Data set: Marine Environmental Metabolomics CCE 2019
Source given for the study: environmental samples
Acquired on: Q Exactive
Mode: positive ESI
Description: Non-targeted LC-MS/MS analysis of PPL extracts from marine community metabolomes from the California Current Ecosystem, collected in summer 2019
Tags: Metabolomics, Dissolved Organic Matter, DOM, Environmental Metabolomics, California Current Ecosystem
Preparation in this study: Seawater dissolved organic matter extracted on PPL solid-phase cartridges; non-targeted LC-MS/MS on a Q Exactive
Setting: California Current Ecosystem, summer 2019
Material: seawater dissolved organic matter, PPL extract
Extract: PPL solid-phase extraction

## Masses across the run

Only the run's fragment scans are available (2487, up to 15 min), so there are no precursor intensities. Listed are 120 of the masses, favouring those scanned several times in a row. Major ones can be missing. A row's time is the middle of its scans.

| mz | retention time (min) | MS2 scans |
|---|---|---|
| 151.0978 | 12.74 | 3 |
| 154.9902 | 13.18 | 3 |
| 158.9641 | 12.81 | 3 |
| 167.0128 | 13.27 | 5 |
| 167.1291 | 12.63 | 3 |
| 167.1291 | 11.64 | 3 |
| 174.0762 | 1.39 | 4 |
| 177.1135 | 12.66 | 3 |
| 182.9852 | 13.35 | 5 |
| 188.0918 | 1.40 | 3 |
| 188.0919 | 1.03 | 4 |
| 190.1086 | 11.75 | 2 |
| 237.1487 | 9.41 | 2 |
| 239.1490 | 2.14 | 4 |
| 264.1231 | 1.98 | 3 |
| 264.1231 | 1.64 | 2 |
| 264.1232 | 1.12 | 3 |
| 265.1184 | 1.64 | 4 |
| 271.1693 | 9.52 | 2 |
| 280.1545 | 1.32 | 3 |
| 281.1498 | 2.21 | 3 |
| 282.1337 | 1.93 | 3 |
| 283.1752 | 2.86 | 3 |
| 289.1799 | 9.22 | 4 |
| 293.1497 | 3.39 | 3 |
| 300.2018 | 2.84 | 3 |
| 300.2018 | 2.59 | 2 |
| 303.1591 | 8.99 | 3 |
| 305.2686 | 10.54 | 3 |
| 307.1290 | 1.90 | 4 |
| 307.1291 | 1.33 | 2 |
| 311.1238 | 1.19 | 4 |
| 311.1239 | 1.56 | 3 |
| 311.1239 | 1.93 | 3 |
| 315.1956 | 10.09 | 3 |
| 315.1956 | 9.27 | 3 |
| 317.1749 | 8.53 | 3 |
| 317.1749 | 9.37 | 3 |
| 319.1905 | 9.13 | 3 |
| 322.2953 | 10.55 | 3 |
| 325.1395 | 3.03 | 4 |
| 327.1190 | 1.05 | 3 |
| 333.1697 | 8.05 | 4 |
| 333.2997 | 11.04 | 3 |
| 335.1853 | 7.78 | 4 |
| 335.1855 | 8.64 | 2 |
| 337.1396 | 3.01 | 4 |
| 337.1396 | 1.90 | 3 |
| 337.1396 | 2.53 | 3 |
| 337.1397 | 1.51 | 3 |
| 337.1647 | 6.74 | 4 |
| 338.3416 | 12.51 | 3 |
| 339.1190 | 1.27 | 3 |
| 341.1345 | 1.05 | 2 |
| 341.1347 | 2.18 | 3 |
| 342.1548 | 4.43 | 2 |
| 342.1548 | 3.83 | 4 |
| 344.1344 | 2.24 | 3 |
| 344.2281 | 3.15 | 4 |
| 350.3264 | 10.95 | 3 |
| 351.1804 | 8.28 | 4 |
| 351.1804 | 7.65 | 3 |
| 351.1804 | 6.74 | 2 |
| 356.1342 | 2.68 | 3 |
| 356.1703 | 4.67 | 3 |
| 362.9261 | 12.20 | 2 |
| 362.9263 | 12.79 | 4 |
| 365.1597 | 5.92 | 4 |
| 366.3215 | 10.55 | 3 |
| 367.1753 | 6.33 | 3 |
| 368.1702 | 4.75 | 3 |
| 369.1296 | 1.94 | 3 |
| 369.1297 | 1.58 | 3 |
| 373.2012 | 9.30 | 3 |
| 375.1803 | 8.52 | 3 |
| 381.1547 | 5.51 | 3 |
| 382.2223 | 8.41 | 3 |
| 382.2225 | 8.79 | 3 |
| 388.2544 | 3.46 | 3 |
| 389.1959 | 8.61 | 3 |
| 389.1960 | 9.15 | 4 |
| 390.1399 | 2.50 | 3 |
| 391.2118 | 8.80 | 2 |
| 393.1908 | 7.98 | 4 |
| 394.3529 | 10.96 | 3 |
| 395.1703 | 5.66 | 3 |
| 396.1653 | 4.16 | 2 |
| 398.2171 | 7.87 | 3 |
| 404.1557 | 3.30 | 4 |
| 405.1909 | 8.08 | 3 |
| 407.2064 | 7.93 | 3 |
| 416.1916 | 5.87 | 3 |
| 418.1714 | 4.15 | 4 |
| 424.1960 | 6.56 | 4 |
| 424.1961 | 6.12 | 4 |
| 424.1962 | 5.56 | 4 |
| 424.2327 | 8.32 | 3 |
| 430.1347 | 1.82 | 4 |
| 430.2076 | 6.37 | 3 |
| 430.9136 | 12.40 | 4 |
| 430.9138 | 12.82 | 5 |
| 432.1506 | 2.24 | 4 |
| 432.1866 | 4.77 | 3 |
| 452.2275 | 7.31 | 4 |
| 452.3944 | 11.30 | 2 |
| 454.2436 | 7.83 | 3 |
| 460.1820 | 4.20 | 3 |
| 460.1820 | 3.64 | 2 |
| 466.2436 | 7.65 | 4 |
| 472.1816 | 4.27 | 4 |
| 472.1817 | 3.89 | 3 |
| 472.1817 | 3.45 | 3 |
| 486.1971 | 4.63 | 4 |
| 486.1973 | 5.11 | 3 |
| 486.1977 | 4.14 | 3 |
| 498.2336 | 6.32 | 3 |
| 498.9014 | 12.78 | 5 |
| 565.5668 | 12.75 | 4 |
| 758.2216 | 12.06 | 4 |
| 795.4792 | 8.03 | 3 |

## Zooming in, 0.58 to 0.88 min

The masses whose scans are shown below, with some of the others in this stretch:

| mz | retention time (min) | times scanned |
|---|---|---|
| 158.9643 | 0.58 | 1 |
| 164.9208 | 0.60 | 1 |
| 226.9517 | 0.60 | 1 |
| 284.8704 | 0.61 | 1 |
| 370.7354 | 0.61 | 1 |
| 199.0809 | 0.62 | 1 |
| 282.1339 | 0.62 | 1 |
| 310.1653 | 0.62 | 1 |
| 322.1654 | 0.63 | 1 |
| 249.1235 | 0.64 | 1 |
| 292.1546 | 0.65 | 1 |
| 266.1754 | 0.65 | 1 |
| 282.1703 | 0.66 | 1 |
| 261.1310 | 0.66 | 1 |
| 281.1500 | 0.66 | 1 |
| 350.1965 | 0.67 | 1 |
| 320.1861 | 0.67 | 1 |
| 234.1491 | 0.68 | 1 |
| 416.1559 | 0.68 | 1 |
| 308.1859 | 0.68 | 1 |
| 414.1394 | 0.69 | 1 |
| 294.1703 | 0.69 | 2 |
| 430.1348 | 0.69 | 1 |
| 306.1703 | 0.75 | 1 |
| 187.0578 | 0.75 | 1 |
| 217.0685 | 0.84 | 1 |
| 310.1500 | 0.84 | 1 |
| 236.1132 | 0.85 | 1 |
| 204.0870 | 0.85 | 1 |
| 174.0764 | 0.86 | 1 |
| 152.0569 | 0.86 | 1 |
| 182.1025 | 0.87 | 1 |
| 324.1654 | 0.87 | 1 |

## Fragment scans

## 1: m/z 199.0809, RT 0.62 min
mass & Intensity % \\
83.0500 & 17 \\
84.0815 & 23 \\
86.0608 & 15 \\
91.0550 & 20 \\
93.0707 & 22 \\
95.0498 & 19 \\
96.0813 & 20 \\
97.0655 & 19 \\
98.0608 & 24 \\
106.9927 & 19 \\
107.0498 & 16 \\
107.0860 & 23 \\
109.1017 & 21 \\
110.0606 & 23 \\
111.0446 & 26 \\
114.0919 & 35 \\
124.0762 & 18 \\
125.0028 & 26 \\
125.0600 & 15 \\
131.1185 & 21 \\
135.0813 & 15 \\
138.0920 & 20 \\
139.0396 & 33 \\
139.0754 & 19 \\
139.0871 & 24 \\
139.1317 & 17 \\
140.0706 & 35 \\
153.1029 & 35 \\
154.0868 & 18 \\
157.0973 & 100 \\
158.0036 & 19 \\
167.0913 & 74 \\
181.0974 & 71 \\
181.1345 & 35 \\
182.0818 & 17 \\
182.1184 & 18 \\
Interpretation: Low-mass fragments fit 135.0813 C9H11O+, 125.0600 C7H9O2+, 111.0446 C6H7O2+, 109.1017 C8H13+, 107.0860 C8H11+, 107.0498 C7H7O+, 97.0655 C6H9O+, 95.0498 C6H7O+, 93.0707 C7H9+, 91.0550 C7H7+, 83.0500 C5H7O+. No formula scored well. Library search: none.

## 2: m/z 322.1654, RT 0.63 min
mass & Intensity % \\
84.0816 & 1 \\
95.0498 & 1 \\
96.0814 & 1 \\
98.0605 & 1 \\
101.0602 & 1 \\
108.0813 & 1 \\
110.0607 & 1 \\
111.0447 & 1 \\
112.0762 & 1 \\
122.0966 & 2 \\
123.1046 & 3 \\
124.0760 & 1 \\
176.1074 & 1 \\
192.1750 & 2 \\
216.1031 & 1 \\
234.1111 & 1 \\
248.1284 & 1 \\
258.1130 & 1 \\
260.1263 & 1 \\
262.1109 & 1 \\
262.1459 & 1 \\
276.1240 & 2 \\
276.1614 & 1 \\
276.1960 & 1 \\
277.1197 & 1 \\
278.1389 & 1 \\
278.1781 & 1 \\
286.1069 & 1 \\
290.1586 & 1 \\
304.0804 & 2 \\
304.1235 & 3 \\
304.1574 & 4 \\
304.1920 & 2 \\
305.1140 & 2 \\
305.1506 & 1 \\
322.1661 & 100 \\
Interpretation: Best ion formula, uncertain: C17H24NO5+. Another ion of the same compound would help confirm this.
Peaks: 322.1661 C17H24NO5+ precursor | 278.1389 C15H20NO4+ (loss of C2H4O) | 276.1614 C16H22NO3+ (loss of CH2O2) | 276.1240 C15H18NO4+ (loss of C2H6O) | 262.1459 C15H20NO3+ (loss of C2H4O2) | 258.1130 C15H16NO3+ | 248.1284 C14H18NO3+ (loss of C3H6O2) | 216.1031 C13H14NO2+ | 192.1750 C13H22N+ | 176.1074 C11H14NO+ | 124.0760 C7H10NO+ | 122.0966 C8H12N+ | 112.0762 C6H10NO+ | 111.0447 C6H7O2+ | 110.0607 C6H8NO+ | 108.0813 C7H10N+ | 101.0602 C5H9O2+ | 98.0605 C5H8NO+ | 96.0814 C6H10N+ | 95.0498 C6H7O+ | 84.0816 C5H10N+

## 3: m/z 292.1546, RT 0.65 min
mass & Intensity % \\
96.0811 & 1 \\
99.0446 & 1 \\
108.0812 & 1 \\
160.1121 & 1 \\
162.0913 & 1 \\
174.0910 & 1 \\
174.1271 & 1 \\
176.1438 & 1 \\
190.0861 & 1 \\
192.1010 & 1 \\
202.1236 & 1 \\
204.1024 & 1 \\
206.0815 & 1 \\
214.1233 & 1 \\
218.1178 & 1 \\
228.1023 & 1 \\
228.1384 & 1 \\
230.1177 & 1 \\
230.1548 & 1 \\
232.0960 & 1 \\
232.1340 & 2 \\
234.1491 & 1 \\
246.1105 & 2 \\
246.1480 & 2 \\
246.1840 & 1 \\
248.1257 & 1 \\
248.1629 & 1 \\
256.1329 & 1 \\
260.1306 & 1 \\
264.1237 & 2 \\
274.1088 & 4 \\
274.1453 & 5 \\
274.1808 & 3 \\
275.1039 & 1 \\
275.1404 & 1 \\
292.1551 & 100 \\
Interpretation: The ion is C16H22NO4+. This scan alone may not settle the call.
Peaks: 292.1551 C16H22NO4+ precursor | 274.1453 C16H20NO3+ (loss of H2O) | 264.1237 C14H18NO4+ (loss of C2H4) | 234.1491 C14H20NO2+ (loss of C2H2O2) | 232.1340 C14H18NO2+ (loss of C2H4O2) | 230.1548 C15H20NO+ (loss of CH2O3) | 230.1177 C14H16NO2+ (loss of C2H6O2) | 228.1384 C15H18NO+ (loss of CH2O2 + H2O) | 228.1023 C14H14NO2+ | 218.1178 C13H16NO2+ (loss of C3H6O2) | 214.1233 C14H16NO+ (loss of C2H6O3) | 206.0815 C11H12NO3+ (loss of C5H10O) | 204.1024 C12H14NO2+ (loss of C4H8O2) | 202.1236 C13H16NO+ (loss of C3H6O3) | 190.0861 C11H12NO2+ | 176.1438 C12H18N+ | 162.0913 C10H12NO+ | 160.1121 C11H14N+ | 108.0812 C7H10N+ | 99.0446 C5H7O2+ | 96.0811 C6H10N+
Ranked candidates for C16H21NO4 [M+H]+: 0.10 4-cyano-4-(3,4-dimethoxyphenyl)-5-methylhexanoic acid, COc1ccc(C(C#N)(CCC(=O)O)C(C)C)cc1OC | 0.90 not listed

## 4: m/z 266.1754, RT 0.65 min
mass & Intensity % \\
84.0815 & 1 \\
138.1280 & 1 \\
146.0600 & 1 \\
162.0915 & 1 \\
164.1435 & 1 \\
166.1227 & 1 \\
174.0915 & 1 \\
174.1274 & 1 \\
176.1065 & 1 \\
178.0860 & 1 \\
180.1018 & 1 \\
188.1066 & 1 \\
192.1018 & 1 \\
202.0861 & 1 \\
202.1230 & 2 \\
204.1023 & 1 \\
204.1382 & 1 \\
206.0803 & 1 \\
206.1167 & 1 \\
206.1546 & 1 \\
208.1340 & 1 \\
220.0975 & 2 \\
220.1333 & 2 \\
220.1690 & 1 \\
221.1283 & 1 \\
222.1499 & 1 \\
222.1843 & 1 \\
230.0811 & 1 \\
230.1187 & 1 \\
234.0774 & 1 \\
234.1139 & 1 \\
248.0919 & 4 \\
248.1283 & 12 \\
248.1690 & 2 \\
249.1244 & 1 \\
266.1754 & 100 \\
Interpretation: Best ion formula, uncertain: C15H24NO3+.

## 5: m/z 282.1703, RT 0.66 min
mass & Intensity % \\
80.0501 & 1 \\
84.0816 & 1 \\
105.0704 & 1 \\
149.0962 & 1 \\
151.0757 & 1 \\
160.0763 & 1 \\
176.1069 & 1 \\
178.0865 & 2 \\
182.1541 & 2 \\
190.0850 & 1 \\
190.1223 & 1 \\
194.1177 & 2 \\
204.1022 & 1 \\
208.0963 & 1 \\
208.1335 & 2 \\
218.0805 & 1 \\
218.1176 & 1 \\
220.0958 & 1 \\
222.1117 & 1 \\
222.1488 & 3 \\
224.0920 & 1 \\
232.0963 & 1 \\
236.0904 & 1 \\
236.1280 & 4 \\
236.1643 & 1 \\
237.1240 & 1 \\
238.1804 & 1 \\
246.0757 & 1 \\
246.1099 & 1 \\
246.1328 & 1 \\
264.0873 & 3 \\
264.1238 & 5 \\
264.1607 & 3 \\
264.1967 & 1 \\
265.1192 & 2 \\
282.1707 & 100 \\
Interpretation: Likely formula C15H23NO4 ([M+H]+, ion C15H24NO4+).

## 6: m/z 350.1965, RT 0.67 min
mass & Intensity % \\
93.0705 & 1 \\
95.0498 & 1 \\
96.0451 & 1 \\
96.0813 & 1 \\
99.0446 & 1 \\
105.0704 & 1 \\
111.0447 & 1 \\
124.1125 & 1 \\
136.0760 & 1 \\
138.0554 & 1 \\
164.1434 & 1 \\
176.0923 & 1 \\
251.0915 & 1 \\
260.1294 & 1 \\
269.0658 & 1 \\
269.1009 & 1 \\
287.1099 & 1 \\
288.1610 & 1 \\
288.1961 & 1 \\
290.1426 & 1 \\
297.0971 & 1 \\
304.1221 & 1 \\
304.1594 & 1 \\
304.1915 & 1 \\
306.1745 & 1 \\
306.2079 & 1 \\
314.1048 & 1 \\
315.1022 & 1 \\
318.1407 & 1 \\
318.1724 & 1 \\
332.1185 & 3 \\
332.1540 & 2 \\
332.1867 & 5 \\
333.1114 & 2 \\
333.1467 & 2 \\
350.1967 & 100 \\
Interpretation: Best ion formula, uncertain: C19H28NO5+.
Peaks: 350.1967 C19H28NO5+ precursor | 332.1867 C19H26NO4+ (loss of H2O) | 318.1724 C18H24NO4+ (loss of CH4O) | 306.2079 C18H28NO3+ (loss of CO2) | 304.1915 C18H26NO3+ (loss of CH2O2) | 288.1961 C18H26NO2+ (loss of CH2O3) | 288.1610 C17H22NO3+ (loss of C2H6O2) | 260.1294 C15H18NO3+ (loss of C4H10O2) | 251.0915 C13H15O5+ (loss of C6H13N) | 176.0923 C7H14NO4+ | 164.1434 C11H18N+ | 138.0554 C7H8NO2+ | 136.0760 C8H10NO+ | 124.1125 C8H14N+ | 111.0447 C6H7O2+ | 105.0704 C8H9+ | 99.0446 C5H7O2+ | 96.0813 C6H10N+ | 96.0451 C5H6NO+ | 95.0498 C6H7O+ | 93.0705 C7H9+

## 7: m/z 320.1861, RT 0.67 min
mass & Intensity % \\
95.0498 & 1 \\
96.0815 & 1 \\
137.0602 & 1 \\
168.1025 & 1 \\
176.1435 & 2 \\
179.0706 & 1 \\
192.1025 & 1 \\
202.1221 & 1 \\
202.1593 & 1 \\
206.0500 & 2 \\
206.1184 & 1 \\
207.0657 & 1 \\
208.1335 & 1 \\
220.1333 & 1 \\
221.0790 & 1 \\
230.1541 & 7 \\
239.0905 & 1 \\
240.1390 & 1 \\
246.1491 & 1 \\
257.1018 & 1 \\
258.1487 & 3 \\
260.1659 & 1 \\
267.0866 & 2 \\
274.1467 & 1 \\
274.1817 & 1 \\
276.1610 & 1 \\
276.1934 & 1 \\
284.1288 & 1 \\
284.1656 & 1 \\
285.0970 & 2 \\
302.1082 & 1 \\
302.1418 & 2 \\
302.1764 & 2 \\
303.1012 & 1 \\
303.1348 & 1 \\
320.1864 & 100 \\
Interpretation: Best ion formula, uncertain: C18H26NO4+.

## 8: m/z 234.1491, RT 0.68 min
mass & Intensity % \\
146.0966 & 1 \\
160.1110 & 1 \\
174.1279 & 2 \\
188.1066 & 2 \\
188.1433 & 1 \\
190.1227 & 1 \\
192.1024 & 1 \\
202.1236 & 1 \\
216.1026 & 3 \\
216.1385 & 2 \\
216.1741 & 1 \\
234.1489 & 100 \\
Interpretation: The ion is C14H20NO2+.
Peaks: 234.1489 C14H20NO2+ precursor | 216.1385 C14H18NO+ (loss of H2O) | 202.1236 C13H16NO+ (loss of CH4O) | 192.1024 C11H14NO2+ (loss of C3H6) | 190.1227 C12H16NO+ (loss of C2H4O) | 188.1433 C13H18N+ (loss of CH2O2) | 174.1279 C12H16N+ (loss of C2H4O2) | 146.0966 C10H12N+ (loss of C4H8O2)

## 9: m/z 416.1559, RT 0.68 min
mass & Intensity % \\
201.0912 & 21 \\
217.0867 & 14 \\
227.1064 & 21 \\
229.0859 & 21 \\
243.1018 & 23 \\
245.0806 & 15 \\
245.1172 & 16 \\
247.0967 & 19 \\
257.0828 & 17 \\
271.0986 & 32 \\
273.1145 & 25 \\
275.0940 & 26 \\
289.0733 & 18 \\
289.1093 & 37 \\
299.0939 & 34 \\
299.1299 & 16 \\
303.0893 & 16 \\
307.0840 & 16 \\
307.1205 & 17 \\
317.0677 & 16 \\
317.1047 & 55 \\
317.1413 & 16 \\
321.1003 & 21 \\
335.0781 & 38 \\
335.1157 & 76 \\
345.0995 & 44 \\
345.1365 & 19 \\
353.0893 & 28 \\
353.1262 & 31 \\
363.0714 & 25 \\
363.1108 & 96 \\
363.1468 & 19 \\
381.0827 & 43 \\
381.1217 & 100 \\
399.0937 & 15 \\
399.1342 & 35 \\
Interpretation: Likely formula C18H22O10 ([M+NH4]+, ion C18H26NO10+).

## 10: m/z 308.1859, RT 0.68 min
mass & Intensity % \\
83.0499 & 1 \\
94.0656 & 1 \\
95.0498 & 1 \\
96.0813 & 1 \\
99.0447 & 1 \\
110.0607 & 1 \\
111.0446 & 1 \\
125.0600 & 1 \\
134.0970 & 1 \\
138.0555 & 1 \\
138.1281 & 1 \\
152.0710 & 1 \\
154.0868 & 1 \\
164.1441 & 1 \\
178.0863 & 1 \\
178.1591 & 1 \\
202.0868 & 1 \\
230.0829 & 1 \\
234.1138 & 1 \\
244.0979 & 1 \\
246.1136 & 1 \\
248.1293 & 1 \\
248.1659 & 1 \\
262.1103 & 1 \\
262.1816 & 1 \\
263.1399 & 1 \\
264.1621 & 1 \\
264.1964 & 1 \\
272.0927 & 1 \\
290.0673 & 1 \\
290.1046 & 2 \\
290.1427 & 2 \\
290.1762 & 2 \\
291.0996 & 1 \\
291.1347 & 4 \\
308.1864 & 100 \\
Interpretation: Best ion formula, uncertain: C17H26NO4+. This scan alone may not settle the call.
Peaks: 308.1864 C17H26NO4+ precursor | 290.1762 C17H24NO3+ (loss of H2O) | 264.1964 C16H26NO2+ (loss of CO2) | 262.1816 C16H24NO2+ (loss of CH2O2) | 248.1659 C15H22NO2+ (loss of C2H4O2) | 248.1293 C14H18NO3+ (loss of C3H8O) | 246.1136 C14H16NO3+ | 234.1138 C13H16NO3+ (loss of C4H10O) | 178.1591 C12H20N+ | 178.0863 C10H12NO2+ | 164.1441 C11H18N+ | 154.0868 C8H12NO2+ | 152.0710 C8H10NO2+ | 138.1281 C9H16N+ | 138.0555 C7H8NO2+ | 134.0970 C9H12N+ | 125.0600 C7H9O2+ | 111.0446 C6H7O2+ | 110.0607 C6H8NO+ | 99.0447 C5H7O2+ | 96.0813 C6H10N+ | 95.0498 C6H7O+ | 94.0656 C6H8N+ | 83.0499 C5H7O+

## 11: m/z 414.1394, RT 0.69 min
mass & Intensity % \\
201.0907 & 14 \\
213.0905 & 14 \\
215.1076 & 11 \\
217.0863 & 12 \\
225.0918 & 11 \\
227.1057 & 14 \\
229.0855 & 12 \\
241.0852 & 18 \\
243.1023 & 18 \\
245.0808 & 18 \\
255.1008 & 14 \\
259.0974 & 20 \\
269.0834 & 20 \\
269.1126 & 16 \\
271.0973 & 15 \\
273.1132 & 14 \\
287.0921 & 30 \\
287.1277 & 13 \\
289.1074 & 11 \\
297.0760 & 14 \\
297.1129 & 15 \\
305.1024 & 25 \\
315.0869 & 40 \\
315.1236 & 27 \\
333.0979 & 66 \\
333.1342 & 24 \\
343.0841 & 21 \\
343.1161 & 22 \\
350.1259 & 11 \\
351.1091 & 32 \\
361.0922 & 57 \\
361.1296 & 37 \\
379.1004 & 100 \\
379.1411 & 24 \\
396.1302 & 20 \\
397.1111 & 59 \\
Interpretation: Likely formula C18H20O10 ([M+NH4]+, ion C18H24NO10+).
Peaks: 396.1302 C18H22NO9+ (loss of H2O) | 361.0922 C18H17O8+ (loss of 2 H2O + NH3) | 351.1091 C17H19O8+ (loss of CH5NO2) | 350.1259 C17H20NO7+ (loss of CH2O2 + H2O) | 343.0841 C18H15O7+ | 333.0979 C17H17O7+ | 315.0869 C17H15O6+ | 305.1024 C16H17O6+ | 297.0760 C17H13O5+ | 289.1074 C16H17O5+ | 287.0921 C16H15O5+ | 273.1132 C16H17O4+ | 271.0973 C16H15O4+ | 259.0974 C15H15O4+ | 245.0808 C14H13O4+ | 243.1023 C15H15O3+ | 225.0918 C15H13O2+ | 217.0863 C13H13O3+ | 215.1076 C14H15O2+

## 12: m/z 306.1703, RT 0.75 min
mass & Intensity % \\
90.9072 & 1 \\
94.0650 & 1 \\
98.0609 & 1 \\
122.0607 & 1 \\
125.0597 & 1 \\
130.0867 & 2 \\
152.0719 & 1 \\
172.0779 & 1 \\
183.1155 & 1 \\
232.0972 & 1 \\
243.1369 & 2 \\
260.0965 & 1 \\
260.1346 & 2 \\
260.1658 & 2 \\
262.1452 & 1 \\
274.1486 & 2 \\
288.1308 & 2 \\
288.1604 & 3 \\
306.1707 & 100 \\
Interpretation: Best ion formula, uncertain: C17H24NO4+.
Peaks: 306.1707 C17H24NO4+ precursor | 288.1604 C17H22NO3+ (loss of H2O) | 262.1452 C15H20NO3+ (loss of C2H4O) | 260.1658 C16H22NO2+ (loss of CH2O2) | 232.0972 C13H14NO3+ (loss of C4H10O) | 152.0719 C8H10NO2+ | 130.0867 C6H12NO2+ | 125.0597 C7H9O2+ | 122.0607 C7H8NO+ | 98.0609 C5H8NO+ | 94.0650 C6H8N+
Ranked candidates for C17H23NO4 [M+H]+: 0.17 Lunacridine, COc1c(CC(O)C(C)C)c(=O)n(C)c2c(OC)cccc12 | 0.04 stemoninoamide, CCC1C2C(CCCN3C(=O)CCC23)OC12C=C(C)C(=O)O2 | 0.79 not listed

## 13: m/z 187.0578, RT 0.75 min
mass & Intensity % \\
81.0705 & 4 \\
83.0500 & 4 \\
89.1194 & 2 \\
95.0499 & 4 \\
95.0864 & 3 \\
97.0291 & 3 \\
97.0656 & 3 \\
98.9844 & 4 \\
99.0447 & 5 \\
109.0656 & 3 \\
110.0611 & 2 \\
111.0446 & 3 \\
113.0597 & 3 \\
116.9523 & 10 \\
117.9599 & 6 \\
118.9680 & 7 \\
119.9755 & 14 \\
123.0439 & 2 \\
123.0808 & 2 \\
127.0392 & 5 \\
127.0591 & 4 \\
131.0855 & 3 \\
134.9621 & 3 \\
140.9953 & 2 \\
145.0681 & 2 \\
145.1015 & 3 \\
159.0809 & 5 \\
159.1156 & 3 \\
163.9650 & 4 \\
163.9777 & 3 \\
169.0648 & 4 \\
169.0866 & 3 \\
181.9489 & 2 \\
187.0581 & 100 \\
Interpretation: Likely formula C6H12O5 ([M+Na]+, ion C6H12NaO5+).

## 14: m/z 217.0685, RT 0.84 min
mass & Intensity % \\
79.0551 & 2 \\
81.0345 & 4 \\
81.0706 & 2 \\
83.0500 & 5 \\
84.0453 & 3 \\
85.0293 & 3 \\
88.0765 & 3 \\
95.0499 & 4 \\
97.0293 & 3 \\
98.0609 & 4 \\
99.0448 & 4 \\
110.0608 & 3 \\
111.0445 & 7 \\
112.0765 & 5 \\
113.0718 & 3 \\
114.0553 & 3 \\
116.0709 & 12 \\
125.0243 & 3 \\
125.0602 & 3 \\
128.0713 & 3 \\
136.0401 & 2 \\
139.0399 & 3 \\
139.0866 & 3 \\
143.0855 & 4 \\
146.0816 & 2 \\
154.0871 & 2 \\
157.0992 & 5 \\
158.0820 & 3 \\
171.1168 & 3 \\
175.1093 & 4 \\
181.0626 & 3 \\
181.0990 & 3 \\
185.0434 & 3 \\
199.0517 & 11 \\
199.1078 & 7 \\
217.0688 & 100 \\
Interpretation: Likely formula C7H14O6 ([M+Na]+, ion C7H14NaO6+).

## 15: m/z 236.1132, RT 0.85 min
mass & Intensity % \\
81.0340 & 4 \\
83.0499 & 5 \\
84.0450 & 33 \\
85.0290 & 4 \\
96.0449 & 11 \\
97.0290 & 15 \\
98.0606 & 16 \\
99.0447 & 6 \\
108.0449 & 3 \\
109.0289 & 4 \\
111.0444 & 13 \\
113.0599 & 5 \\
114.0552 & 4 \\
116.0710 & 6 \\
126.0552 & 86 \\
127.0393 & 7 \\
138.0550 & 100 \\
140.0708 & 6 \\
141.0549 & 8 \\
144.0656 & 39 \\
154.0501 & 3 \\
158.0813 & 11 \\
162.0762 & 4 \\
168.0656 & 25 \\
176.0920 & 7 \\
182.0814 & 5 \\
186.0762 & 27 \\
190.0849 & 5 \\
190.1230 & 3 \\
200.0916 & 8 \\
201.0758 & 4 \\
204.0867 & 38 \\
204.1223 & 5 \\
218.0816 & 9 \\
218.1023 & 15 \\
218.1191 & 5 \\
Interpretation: Likely Methyl 2-acetamido-2-deoxy-glucopyranoside, COC1OC(CO)C(O)C(O)C1NC(C)=O or a close isomer (C9H17NO6, [M+H]+). Likely class: Organooxygen compounds.
Peaks: 218.1023 C9H16NO5+ (loss of H2O) | 204.0867 C8H14NO5+ (loss of CH4O) | 186.0762 C8H12NO4+ | 182.0814 C9H12NO3+ (loss of 3 H2O) | 176.0920 C7H14NO4+ (loss of C2H4O2) | 168.0656 C8H10NO3+ | 162.0762 C6H12NO4+ (loss of C3H6O2) | 158.0813 C7H12NO3+ (loss of C2H6O3) | 144.0656 C6H10NO3+ (loss of C3H8O3) | 141.0549 C7H9O3+ | 140.0708 C7H10NO2+ | 138.0550 C7H8NO2+ | 127.0393 C6H7O3+ | 126.0552 C6H8NO2+ | 116.0710 C5H10NO2+ | 113.0599 C6H9O2+ | 111.0444 C6H7O2+ | 109.0289 C6H5O2+ | 99.0447 C5H7O2+ | 98.0606 C5H8NO+ | 97.0290 C5H5O2+ | 96.0449 C5H6NO+ | 85.0290 C4H5O2+ | 84.0450 C4H6NO+ | 83.0499 C5H7O+

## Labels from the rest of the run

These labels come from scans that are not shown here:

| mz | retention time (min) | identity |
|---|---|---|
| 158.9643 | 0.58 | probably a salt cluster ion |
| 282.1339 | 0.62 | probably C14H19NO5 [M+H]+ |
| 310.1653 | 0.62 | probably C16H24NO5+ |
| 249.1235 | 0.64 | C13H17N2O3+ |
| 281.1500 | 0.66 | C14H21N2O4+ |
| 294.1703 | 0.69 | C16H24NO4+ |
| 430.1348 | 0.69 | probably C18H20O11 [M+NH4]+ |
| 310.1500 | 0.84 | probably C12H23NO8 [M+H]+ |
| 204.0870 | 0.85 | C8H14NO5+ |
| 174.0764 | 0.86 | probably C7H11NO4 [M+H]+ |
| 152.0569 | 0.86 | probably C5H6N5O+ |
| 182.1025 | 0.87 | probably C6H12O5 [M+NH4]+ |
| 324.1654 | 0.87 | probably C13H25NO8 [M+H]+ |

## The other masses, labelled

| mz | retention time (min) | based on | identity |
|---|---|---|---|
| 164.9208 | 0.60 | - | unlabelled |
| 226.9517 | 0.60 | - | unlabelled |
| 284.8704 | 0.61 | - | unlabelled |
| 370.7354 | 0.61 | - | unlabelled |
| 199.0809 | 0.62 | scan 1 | unlabelled |
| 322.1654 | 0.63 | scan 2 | tentatively C17H24NO5+ |
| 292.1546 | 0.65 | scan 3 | probably C16H22NO4+ |
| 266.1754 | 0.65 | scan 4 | tentatively C15H24NO3+ |
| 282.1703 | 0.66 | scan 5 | probably C15H23NO4 [M+H]+ |
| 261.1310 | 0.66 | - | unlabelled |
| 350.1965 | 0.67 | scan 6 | tentatively C19H28NO5+ |
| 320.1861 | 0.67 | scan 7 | tentatively C18H26NO4+ |
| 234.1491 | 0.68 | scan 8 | C14H20NO2+ |
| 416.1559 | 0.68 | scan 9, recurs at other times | probably C18H22O10 [M+NH4]+ (perhaps background, or a peak's tail) |
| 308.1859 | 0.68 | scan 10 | tentatively C17H26NO4+ |
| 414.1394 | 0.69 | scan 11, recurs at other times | probably C18H20O10 [M+NH4]+ (perhaps background, or a peak's tail) |
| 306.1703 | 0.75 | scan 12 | tentatively C17H24NO4+ |
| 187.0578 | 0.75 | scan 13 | probably C6H12O5 [M+Na]+ |
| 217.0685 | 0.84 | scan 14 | probably C7H14O6 [M+Na]+ |
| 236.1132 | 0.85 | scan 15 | likely Methyl 2-acetamido-2-deoxy-glucopyranoside or an isomer, C9H17NO6 [M+H]+ |